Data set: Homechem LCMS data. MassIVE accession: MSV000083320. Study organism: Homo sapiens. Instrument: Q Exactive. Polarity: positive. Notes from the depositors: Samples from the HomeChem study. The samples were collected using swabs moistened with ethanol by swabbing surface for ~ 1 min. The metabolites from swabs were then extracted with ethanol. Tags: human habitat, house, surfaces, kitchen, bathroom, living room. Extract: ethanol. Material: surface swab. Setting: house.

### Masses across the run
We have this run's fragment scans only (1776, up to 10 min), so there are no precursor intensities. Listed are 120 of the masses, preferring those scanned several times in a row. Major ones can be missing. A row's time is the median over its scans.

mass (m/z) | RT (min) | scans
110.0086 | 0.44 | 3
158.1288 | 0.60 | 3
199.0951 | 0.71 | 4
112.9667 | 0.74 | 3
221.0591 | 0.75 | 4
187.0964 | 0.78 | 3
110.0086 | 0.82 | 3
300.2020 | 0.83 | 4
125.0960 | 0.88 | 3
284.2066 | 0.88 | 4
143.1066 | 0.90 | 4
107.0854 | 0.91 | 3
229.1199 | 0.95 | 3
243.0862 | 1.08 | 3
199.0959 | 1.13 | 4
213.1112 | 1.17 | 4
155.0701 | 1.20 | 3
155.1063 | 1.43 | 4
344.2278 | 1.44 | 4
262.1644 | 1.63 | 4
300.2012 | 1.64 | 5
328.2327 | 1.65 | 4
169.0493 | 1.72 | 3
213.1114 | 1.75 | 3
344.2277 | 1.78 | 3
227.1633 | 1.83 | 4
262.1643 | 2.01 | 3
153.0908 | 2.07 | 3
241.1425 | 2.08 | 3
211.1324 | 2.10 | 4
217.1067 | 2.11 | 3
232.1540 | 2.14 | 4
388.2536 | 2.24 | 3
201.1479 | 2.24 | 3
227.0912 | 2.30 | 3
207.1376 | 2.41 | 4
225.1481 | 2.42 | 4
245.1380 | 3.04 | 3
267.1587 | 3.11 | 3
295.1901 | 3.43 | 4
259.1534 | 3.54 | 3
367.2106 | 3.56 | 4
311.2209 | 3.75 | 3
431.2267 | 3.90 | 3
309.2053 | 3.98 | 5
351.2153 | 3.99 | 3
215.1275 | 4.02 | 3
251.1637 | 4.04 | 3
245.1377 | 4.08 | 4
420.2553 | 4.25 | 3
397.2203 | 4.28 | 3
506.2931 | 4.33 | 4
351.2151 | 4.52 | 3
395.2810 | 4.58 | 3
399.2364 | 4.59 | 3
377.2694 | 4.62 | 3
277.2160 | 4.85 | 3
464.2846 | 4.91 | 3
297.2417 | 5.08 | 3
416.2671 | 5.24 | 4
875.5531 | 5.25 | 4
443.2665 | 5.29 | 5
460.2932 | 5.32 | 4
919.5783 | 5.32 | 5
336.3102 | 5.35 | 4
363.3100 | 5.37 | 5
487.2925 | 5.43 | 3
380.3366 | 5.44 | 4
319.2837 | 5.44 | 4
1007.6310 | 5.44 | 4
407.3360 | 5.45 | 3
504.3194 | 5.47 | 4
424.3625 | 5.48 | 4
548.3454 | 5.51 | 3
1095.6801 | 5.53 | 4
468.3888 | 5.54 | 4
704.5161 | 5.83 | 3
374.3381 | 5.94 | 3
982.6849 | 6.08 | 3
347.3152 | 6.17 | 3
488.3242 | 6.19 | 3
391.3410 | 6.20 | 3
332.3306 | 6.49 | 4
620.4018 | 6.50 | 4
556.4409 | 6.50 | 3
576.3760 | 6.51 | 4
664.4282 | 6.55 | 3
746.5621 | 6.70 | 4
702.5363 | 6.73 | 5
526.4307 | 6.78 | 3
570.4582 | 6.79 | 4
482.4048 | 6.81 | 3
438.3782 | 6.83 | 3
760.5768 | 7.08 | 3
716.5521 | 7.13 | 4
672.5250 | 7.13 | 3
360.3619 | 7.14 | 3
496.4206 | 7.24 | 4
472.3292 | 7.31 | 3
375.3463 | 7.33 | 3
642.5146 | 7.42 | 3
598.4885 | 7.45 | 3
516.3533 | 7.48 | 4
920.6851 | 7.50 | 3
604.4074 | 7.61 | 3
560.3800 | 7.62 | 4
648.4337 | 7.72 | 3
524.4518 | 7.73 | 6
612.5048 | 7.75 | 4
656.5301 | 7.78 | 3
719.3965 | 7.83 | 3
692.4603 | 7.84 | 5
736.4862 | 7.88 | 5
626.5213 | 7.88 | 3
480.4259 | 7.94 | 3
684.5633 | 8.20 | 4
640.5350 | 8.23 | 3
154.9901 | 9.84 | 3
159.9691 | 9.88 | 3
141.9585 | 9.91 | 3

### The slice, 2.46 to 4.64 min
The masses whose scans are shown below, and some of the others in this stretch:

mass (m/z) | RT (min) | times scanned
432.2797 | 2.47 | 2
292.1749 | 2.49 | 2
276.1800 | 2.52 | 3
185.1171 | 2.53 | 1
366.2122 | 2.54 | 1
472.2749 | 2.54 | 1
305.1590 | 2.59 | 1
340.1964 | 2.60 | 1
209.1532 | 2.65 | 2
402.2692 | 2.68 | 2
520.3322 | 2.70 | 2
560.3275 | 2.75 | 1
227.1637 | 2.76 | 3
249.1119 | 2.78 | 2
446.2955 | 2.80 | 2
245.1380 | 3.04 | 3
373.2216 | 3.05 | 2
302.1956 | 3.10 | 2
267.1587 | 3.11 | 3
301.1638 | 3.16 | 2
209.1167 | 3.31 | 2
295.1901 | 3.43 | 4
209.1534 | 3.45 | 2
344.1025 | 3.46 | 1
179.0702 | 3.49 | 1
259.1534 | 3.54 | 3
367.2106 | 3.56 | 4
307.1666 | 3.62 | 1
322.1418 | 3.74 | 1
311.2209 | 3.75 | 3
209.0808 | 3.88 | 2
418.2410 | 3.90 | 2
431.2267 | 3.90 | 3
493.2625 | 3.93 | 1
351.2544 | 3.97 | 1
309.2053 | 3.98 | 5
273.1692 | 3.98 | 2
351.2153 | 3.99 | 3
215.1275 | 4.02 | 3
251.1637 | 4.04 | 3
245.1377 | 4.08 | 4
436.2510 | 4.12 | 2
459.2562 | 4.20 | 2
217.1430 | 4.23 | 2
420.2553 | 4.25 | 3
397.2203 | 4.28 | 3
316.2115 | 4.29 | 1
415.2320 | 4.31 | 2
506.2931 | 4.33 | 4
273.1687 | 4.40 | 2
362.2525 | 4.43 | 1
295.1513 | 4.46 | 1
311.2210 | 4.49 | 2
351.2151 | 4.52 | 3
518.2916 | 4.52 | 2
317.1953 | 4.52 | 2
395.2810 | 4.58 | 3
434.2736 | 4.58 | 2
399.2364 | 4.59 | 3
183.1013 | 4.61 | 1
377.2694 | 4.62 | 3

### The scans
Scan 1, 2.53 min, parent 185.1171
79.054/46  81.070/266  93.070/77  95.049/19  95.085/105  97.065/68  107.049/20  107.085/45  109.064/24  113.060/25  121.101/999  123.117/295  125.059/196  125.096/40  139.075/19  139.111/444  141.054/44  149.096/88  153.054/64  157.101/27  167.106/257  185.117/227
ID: The ion is C10H17O3+.
Peak assignments: 79.054: C6H7+ | 81.070: C6H9+ | 93.070: C7H9+ (loss of C3H8O3) | 95.085: C7H11+ (loss of C3H6O3) | 97.065: C6H9O+ (loss of C4H8O2) | 107.085: C8H11+ (loss of C2H6O3) | 121.101: C9H13+ (loss of CH2O2 + H2O) | 123.117: C9H15+ (loss of CH2O3) | 125.059: C7H9O2+ (loss of C3H8O) | 125.096: C8H13O+ (loss of C2H4O2) | 139.111: C9H15O+ (loss of CH2O2) | 141.054: C7H9O3+ (loss of C3H8) | 149.096: C10H13O+ (loss of 2 H2O) | 167.106: C10H15O2+ (loss of H2O) | 185.117: C10H17O3+ precursor

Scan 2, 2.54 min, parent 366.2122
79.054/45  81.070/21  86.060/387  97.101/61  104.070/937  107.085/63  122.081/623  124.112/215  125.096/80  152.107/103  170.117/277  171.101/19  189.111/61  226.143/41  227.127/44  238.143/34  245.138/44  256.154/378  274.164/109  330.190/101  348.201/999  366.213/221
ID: Likely formula C16H31NO8 ([M+H]+, ion C16H32NO8+).
Peak assignments: 79.054: C6H7+ | 86.060: C4H8NO+ | 97.101: C7H13+ | 104.070: C4H10NO2+ | 107.085: C8H11+ | 122.081: C4H12NO3+ | 124.112: C8H14N+ | 125.096: C8H13O+ | 152.107: C9H14NO+ | 170.117: C9H16NO2+ | 189.111: C9H17O4+ | 245.138: C12H21O5+ | 256.154: C13H22NO4+ | 274.164: C13H24NO5+ (loss of C3H8O3) | 330.190: C16H28NO6+ (loss of 2 H2O) | 348.201: C16H30NO7+ (loss of H2O) | 366.213: C16H32NO8+ precursor

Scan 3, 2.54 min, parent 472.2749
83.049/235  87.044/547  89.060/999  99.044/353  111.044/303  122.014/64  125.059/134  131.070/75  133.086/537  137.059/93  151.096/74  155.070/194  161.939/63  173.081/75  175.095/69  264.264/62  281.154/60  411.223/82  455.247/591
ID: Likely formula C20H38O11 ([M+NH4]+, ion C20H42NO11+).
Peak assignments: 83.049: C5H7O+ | 87.044: C4H7O2+ | 89.060: C4H9O2+ | 99.044: C5H7O2+ | 111.044: C6H7O2+ | 125.059: C7H9O2+ | 131.070: C6H11O3+ | 133.086: C6H13O3+ | 137.059: C8H9O2+ | 151.096: C6H15O4+ | 155.070: C8H11O3+ | 173.081: C8H13O4+ | 175.095: C8H15O4+ | 411.223: C18H35O10+ (loss of C2H7NO) | 455.247: C20H39O11+ (loss of NH3)
Ranked candidates for C20H38O11 [M+NH4]+: OCCOCCOCCOCCOC1COC2C(OCCOCCOCCO)COC12 (in silico), p=12% | OCCOCCOCCOCCOC=COC=COCCOCCOCCOCCO (in silico), p=3% | none of these, p=85%

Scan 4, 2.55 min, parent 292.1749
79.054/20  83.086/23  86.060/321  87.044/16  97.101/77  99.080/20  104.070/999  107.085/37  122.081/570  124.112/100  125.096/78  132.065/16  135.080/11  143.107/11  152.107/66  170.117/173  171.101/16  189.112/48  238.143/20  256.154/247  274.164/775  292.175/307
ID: Likely formula C13H25NO6 ([M+H]+, ion C13H26NO6+).
Peak assignments: 86.060: C4H8NO+ | 97.101: C7H13+ | 104.070: C4H10NO2+ | 122.081: C4H12NO3+ | 124.112: C8H14N+ | 125.096: C8H13O+ | 152.107: C9H14NO+ | 170.117: C9H16NO2+ | 189.112: C9H17O4+ | 256.154: C13H22NO4+ (loss of 2 H2O) | 274.164: C13H24NO5+ (loss of H2O) | 292.175: C13H26NO6+ precursor
Ranked candidates for C13H25NO6 [M+H]+: O=C(O)CCCCCCCC(=O)NC(CO)(CO)CO (in silico), p=20% | none of these, p=80%

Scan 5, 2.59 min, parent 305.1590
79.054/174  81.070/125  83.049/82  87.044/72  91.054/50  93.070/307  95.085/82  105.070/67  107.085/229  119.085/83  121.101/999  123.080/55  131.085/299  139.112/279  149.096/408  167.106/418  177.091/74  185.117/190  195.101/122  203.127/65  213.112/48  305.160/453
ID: Likely formula C14H24O7 ([M+H]+, ion C14H25O7+).
Peak assignments: 79.054: C6H7+ | 81.070: C6H9+ | 83.049: C5H7O+ | 87.044: C4H7O2+ | 91.054: C7H7+ | 93.070: C7H9+ | 95.085: C7H11+ | 105.070: C8H9+ | 107.085: C8H11+ | 119.085: C9H11+ | 121.101: C9H13+ | 123.080: C8H11O+ | 131.085: C10H11+ | 139.112: C9H15O+ | 149.096: C10H13O+ | 167.106: C10H15O2+ | 177.091: C11H13O2+ | 185.117: C10H17O3+ | 195.101: C11H15O3+ | 203.127: C10H19O4+ | 213.112: C11H17O4+ (loss of C3H8O3) | 305.160: C14H25O7+ precursor

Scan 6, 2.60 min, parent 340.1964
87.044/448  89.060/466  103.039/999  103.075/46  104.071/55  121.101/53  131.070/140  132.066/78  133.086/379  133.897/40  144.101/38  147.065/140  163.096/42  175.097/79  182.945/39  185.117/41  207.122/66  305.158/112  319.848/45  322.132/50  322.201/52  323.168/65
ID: The ion is C14H30NO8+.
Peak assignments: 87.044: C4H7O2+ | 89.060: C4H9O2+ | 103.039: C4H7O3+ | 103.075: C5H11O2+ | 121.101: C9H13+ | 131.070: C6H11O3+ | 133.086: C6H13O3+ | 147.065: C6H11O4+ | 163.096: C7H15O4+ | 175.097: C8H15O4+ | 185.117: C10H17O3+ | 207.122: C9H19O5+

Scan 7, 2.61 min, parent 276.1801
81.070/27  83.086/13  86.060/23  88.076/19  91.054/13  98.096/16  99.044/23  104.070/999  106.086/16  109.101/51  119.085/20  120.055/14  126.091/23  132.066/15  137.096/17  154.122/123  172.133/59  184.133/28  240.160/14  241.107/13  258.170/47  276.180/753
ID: Best ion formula, uncertain: C13H26NO5+.
Peak assignments: 104.070: C4H10NO2+ | 109.101: C8H13+ | 154.122: C9H16NO+ | 172.133: C9H18NO2+ | 258.170: C13H24NO4+ (loss of H2O) | 276.180: C13H26NO5+ precursor

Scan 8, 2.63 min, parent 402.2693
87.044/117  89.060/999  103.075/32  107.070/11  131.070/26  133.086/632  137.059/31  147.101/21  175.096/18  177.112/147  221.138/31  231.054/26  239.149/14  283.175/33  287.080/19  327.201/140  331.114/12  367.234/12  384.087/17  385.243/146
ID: Likely formula C17H36O9 ([M+NH4]+, ion C17H40NO9+).
Peak assignments: 87.044: C4H7O2+ | 89.060: C4H9O2+ | 133.086: C6H13O3+ | 177.112: C8H17O4+ | 327.201: C14H31O8+ (loss of C3H9NO) | 385.243: C17H37O9+ (loss of NH3)
Ranked candidates for C17H36O9 [M+NH4]+: COCCOCCOCCOCCOCCOCCOCCOCCO, p=23% | OCCOCCOCCOCCCOCCOCCOCCOCCO (in silico), p=6% | OCCOCCOCCCOCCOCCOCCOCCOCCO (in silico), p=3% | none of these, p=68%

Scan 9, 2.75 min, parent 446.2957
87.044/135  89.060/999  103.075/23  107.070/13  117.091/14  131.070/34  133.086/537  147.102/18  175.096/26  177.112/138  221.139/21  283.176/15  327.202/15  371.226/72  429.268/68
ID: Likely formula C19H40O10 ([M+NH4]+, ion C19H44NO10+). Likely class: Organooxygen compounds.
Peak assignments: 87.044: C4H7O2+ | 89.060: C4H9O2+ | 133.086: C6H13O3+ | 177.112: C8H17O4+ | 371.226: C16H35O9+ (loss of C3H9NO) | 429.268: C19H41O10+ (loss of NH3)
Ranked candidates for C19H40O10 [M+NH4]+: CC(O)COCCOCCOCCOCCOCCOCCOCCOCCO, p=27% | CC(CO)OCCOCCOCCOCCOCCOCCOCCOCCO (in silico), p=9% | nonaethylene glycol monomethyl ether, COCCOCCOCCOCCOCCOCCOCCOCCOCCO, p=7% | OCCCOCCOCCOCCOCCOCCOCCOCCOCCO (in silico), p=4% | none of these, p=53%

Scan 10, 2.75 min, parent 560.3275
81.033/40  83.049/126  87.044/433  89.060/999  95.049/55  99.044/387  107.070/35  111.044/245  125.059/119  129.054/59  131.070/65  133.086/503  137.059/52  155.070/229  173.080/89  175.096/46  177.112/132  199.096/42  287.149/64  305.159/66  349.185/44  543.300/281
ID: Likely formula C24H46O13 ([M+NH4]+, ion C24H50NO13+).
Peak assignments: 81.033: C5H5O+ | 83.049: C5H7O+ | 87.044: C4H7O2+ | 89.060: C4H9O2+ | 95.049: C6H7O+ | 99.044: C5H7O2+ | 111.044: C6H7O2+ | 125.059: C7H9O2+ | 129.054: C6H9O3+ | 131.070: C6H11O3+ | 133.086: C6H13O3+ | 137.059: C8H9O2+ | 155.070: C8H11O3+ | 173.080: C8H13O4+ | 175.096: C8H15O4+ | 177.112: C8H17O4+ | 199.096: C10H15O4+ | 287.149: C14H23O6+ | 305.159: C14H25O7+ | 543.300: C24H47O13+ (loss of NH3)

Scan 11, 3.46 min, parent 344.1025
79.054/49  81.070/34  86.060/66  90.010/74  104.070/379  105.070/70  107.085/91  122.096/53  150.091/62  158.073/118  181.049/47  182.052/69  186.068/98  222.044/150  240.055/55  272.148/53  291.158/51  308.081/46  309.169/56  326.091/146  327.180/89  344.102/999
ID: Losses from the precursor: H2O to 326.091, 2 H2O to 308.081. Fragments with one fitting formula: 150.091 C9H12NO+, 122.096 C8H12N+, 107.085 C8H11+, 105.070 C8H9+, 104.070 C4H10NO2+, 86.060 C4H8NO+, 81.070 C6H9+, 79.054 C6H7+. Ranked ion formulas (unconfirmed): C11H24NO7P2+, score 0.09. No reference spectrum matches.

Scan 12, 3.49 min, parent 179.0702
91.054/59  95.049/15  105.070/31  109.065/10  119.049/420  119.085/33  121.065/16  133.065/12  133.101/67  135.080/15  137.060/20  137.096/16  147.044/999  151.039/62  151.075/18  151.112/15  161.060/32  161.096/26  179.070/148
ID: [M+H]+ of C10H10O3; a weak lead is Methyl 4-hydroxycinnamate, COC(=O)C=Cc1ccc(O)cc1 or something close to it.
Peak assignments: 91.054: C7H7+ (loss of C3H4O3) | 119.049: C8H7O+ (loss of C2H4O2) | 147.044: C9H7O2+ (loss of CH4O) | 151.039: C8H7O3+ (loss of C2H4) | 179.070: C10H11O3+ precursor
Ranked candidates for C10H10O3 [M+H]+: Methyl 4-hydroxycinnamate, COC(=O)C=Cc1ccc(O)cc1, p=19% | Coniferyl aldehyde, COc1cc(C=CC=O)ccc1O, p=7% | none of these, p=74%

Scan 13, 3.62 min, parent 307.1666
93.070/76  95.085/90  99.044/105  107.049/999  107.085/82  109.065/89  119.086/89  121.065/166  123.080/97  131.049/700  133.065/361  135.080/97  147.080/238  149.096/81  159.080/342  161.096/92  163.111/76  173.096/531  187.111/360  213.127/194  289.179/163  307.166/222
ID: Fragments with one fitting formula: 163.111 C11H15O+, 149.096 C10H13O+, 135.080 C9H11O+, 123.080 C8H11O+, 121.065 C8H9O+, 119.086 C9H11+, 109.065 C7H9O+, 107.085 C8H11+, 107.049 C7H7O+, 99.044 C5H7O2+, 95.085 C7H11+, 93.070 C7H9+. Ranked ion formulas (unconfirmed): C14H28O5P+, score 0.14. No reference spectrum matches.

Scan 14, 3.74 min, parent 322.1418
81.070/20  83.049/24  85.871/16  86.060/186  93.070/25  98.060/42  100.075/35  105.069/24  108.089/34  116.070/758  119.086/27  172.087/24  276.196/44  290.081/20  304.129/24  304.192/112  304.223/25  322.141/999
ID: Fragments with one fitting formula: 116.070 C5H10NO2+, 98.060 C5H8NO+, 86.060 C4H8NO+. Ranked ion formulas (unconfirmed): C12H24N3O5S+, score 0.38. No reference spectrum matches.

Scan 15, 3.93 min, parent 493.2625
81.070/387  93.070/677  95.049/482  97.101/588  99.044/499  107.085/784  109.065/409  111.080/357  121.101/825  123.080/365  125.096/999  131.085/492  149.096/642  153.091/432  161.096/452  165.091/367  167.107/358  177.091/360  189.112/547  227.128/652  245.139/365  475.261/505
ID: Likely formula C23H40O11 ([M+H]+, ion C23H41O11+).
Peak assignments: 81.070: C6H9+ | 93.070: C7H9+ | 95.049: C6H7O+ | 97.101: C7H13+ | 99.044: C5H7O2+ | 107.085: C8H11+ | 109.065: C7H9O+ | 111.080: C7H11O+ | 121.101: C9H13+ | 123.080: C8H11O+ | 125.096: C8H13O+ | 131.085: C10H11+ | 149.096: C10H13O+ | 153.091: C9H13O2+ | 161.096: C11H13O+ | 165.091: C10H13O2+ | 167.107: C10H15O2+ | 177.091: C11H13O2+ | 189.112: C9H17O4+ | 227.128: C12H19O4+ | 245.139: C12H21O5+

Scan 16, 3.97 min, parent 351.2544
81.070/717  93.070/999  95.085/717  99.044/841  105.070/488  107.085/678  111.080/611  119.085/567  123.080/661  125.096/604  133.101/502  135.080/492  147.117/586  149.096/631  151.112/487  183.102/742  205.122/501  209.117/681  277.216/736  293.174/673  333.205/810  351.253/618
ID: Best ion formula, uncertain: C21H35O4+.
Peak assignments: 81.070: C6H9+ | 93.070: C7H9+ | 95.085: C7H11+ | 99.044: C5H7O2+ | 105.070: C8H9+ | 107.085: C8H11+ | 111.080: C7H11O+ | 119.085: C9H11+ | 123.080: C8H11O+ | 125.096: C8H13O+ | 133.101: C10H13+ | 135.080: C9H11O+ | 147.117: C11H15+ | 149.096: C10H13O+ | 151.112: C10H15O+ | 183.102: C10H15O3+ | 205.122: C13H17O2+ | 209.117: C12H17O3+ | 277.216: C18H29O2+ (loss of C3H6O2) | 293.174: C17H25O4+ (loss of C4H10) | 351.253: C21H35O4+ precursor

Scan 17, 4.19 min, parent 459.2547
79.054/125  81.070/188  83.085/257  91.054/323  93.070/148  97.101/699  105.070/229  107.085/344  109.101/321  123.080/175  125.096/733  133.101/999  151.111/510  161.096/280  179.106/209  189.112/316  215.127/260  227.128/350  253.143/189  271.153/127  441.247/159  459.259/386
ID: Fragments with one fitting formula: 151.111 C10H15O+, 133.101 C10H13+, 125.096 C8H13O+, 123.080 C8H11O+, 109.101 C8H13+, 107.085 C8H11+, 105.070 C8H9+, 97.101 C7H13+, 93.070 C7H9+, 91.054 C7H7+, 83.085 C6H11+, 81.070 C6H9+, 79.054 C6H7+. Ranked ion formulas (unconfirmed): C27H39O4S+, score 0.41. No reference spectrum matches.

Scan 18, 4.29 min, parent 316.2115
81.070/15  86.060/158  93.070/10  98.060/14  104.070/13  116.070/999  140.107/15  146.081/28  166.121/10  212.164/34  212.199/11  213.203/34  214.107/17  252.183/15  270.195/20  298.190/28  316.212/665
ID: Best ion formula, uncertain: C16H30NO5+.
Peak assignments: 86.060: C4H8NO+ | 116.070: C5H10NO2+ | 316.212: C16H30NO5+ precursor

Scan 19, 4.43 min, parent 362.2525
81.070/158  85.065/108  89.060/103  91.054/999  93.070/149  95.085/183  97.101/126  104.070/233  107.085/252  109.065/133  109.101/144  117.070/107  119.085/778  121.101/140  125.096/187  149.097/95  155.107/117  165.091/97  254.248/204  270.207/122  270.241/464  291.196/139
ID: Best ion formula, uncertain: C18H36NO6+. Another ion of the same compound would help confirm this.
Peak assignments: 81.070: C6H9+ | 85.065: C5H9O+ | 89.060: C4H9O2+ | 91.054: C7H7+ | 93.070: C7H9+ | 95.085: C7H11+ | 97.101: C7H13+ | 104.070: C4H10NO2+ | 107.085: C8H11+ | 109.065: C7H9O+ | 109.101: C8H13+ | 117.070: C9H9+ | 119.085: C9H11+ | 121.101: C9H13+ | 125.096: C8H13O+ | 155.107: C9H15O2+ | 165.091: C10H13O2+ | 254.248: C16H32NO+

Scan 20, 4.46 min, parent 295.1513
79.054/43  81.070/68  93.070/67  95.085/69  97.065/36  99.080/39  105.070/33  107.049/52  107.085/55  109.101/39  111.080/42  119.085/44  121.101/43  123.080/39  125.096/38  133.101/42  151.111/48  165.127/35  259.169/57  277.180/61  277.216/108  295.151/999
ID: The ion is C14H24NaO5+. Another ion of the same compound would help confirm this.
Peak assignments: 79.054: C6H7+ | 81.070: C6H9+ | 93.070: C7H9+ | 95.085: C7H11+ | 97.065: C6H9O+ | 99.080: C6H11O+ | 105.070: C8H9+ | 107.049: C7H7O+ | 107.085: C8H11+ | 109.101: C8H13+ | 111.080: C7H11O+ | 119.085: C9H11+ | 121.101: C9H13+ | 123.080: C8H11O+ | 125.096: C8H13O+ | 133.101: C10H13+ | 151.111: C10H15O+ | 165.127: C11H17O+ | 295.151: C14H24NaO5+ precursor

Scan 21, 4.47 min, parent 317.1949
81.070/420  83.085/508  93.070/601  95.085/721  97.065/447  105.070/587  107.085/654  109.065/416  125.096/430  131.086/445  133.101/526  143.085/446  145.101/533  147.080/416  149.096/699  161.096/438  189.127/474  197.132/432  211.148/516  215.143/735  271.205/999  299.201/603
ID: Best ion formula, uncertain: C16H29O6+. This scan alone may not settle the call.
Peak assignments: 81.070: C6H9+ | 83.085: C6H11+ | 93.070: C7H9+ | 95.085: C7H11+ | 97.065: C6H9O+ | 105.070: C8H9+ | 107.085: C8H11+ | 109.065: C7H9O+ | 125.096: C8H13O+ | 131.086: C10H11+ | 133.101: C10H13+ | 143.085: C11H11+ | 145.101: C11H13+ | 147.080: C10H11O+ | 149.096: C10H13O+ | 161.096: C11H13O+ | 189.127: C13H17O+ | 197.132: C15H17+ | 215.143: C15H19O+

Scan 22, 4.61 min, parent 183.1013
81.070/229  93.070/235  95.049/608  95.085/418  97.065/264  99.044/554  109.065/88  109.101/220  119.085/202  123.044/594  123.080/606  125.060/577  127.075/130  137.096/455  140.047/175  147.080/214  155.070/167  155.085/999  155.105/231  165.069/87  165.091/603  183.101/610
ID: Likely formula C10H14O3 ([M+H]+, ion C10H15O3+).
Peak assignments: 81.070: C6H9+ | 93.070: C7H9+ (loss of C3H6O3) | 95.049: C6H7O+ (loss of C4H8O2) | 95.085: C7H11+ (loss of C3H4O3) | 97.065: C6H9O+ (loss of C4H6O2) | 99.044: C5H7O2+ (loss of C5H8O) | 109.065: C7H9O+ (loss of C3H6O2) | 109.101: C8H13+ (loss of C2H2O3) | 119.085: C9H11+ (loss of CH2O2 + H2O) | 123.044: C7H7O2+ (loss of C3H8O) | 123.080: C8H11O+ (loss of C2H4O2) | 125.060: C7H9O2+ (loss of C3H6O) | 127.075: C7H11O2+ (loss of C3H4O) | 137.096: C9H13O+ (loss of CH2O2) | 140.047: C7H8O3+• | 147.080: C10H11O+ (loss of 2 H2O) | 155.070: C8H11O3+ (loss of C2H4) | 165.091: C10H13O2+ (loss of H2O) | 183.101: C10H15O3+ precursor

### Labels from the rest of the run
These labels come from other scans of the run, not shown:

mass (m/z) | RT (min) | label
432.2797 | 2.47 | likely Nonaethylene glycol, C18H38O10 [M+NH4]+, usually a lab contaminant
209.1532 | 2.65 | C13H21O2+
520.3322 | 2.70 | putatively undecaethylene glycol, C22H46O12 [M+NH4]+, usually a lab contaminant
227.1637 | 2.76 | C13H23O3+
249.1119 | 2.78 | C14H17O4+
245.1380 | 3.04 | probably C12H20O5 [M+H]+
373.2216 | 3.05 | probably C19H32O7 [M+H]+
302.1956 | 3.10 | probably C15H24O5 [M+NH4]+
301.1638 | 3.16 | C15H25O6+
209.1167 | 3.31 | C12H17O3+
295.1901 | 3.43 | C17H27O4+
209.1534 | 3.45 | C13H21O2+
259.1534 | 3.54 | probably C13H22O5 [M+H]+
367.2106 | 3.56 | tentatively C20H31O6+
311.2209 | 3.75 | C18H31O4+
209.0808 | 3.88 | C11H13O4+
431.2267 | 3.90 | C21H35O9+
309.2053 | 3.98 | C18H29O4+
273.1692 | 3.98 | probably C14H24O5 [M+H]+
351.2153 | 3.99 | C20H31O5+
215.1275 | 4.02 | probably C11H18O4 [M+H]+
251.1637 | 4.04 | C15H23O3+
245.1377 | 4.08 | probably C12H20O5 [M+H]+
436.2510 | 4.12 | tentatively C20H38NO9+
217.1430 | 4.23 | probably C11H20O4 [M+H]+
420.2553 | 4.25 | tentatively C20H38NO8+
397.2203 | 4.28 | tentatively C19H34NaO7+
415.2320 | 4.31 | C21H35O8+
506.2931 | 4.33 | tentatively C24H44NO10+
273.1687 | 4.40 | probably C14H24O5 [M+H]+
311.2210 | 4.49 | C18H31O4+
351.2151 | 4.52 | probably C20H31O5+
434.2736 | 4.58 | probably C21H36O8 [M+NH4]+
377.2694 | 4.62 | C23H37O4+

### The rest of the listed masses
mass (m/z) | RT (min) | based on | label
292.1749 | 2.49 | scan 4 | probably C13H25NO6 [M+H]+
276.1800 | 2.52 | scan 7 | tentatively C13H26NO5+
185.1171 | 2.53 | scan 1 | C10H17O3+
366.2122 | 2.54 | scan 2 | probably C16H31NO8 [M+H]+
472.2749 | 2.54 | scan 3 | probably C20H38O11 [M+NH4]+
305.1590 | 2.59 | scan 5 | probably C14H24O7 [M+H]+
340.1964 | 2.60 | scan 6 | C14H30NO8+
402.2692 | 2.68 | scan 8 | probably C17H36O9 [M+NH4]+, in a PEG-type series, so probably a contaminant
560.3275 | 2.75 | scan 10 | probably C24H46O13 [M+NH4]+
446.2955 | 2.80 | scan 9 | probably C19H40O10 [M+NH4]+, in a PEG-type series, so probably a contaminant
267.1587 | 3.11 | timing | probably [M+H-H2O]+ of the molecule that gives 302.1956 (C15H24O5)
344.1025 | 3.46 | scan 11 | unknown
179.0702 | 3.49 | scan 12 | tentatively Methyl 4-hydroxycinnamate or an isomer, C10H10O3 [M+H]+
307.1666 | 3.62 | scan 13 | unknown
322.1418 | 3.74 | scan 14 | unknown
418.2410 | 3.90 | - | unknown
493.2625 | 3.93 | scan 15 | probably C23H40O11 [M+H]+
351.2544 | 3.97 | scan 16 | tentatively C21H35O4+
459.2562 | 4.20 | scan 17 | unknown
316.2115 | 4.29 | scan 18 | tentatively C16H30NO5+
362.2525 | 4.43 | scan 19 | tentatively C18H36NO6+
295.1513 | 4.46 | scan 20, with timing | probably [M+Na]+ of the molecule that gives 273.1687 (C14H24O5)
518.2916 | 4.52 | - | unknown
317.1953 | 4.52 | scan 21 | tentatively C16H29O6+
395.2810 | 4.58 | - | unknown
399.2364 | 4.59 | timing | probably [M+H-H2O]+ of the molecule that gives 434.2736 (C21H36O8)
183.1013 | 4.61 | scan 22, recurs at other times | probably C10H14O3 [M+H]+ (perhaps background, or a peak's tail)

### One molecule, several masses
- At 3.10 min, 2 masses probably come from one molecule, C15H24O5: 302.1956 [M+NH4]+ and 267.1587 [M+H-H2O]+.
- At 4.40 min, 2 masses probably come from one molecule, C14H24O5: 273.1687 [M+H]+ and 295.1513 [M+Na]+.
- At 4.58 min, 2 masses probably come from one molecule, C21H36O8: 434.2736 [M+NH4]+ and 399.2364 [M+H-H2O]+.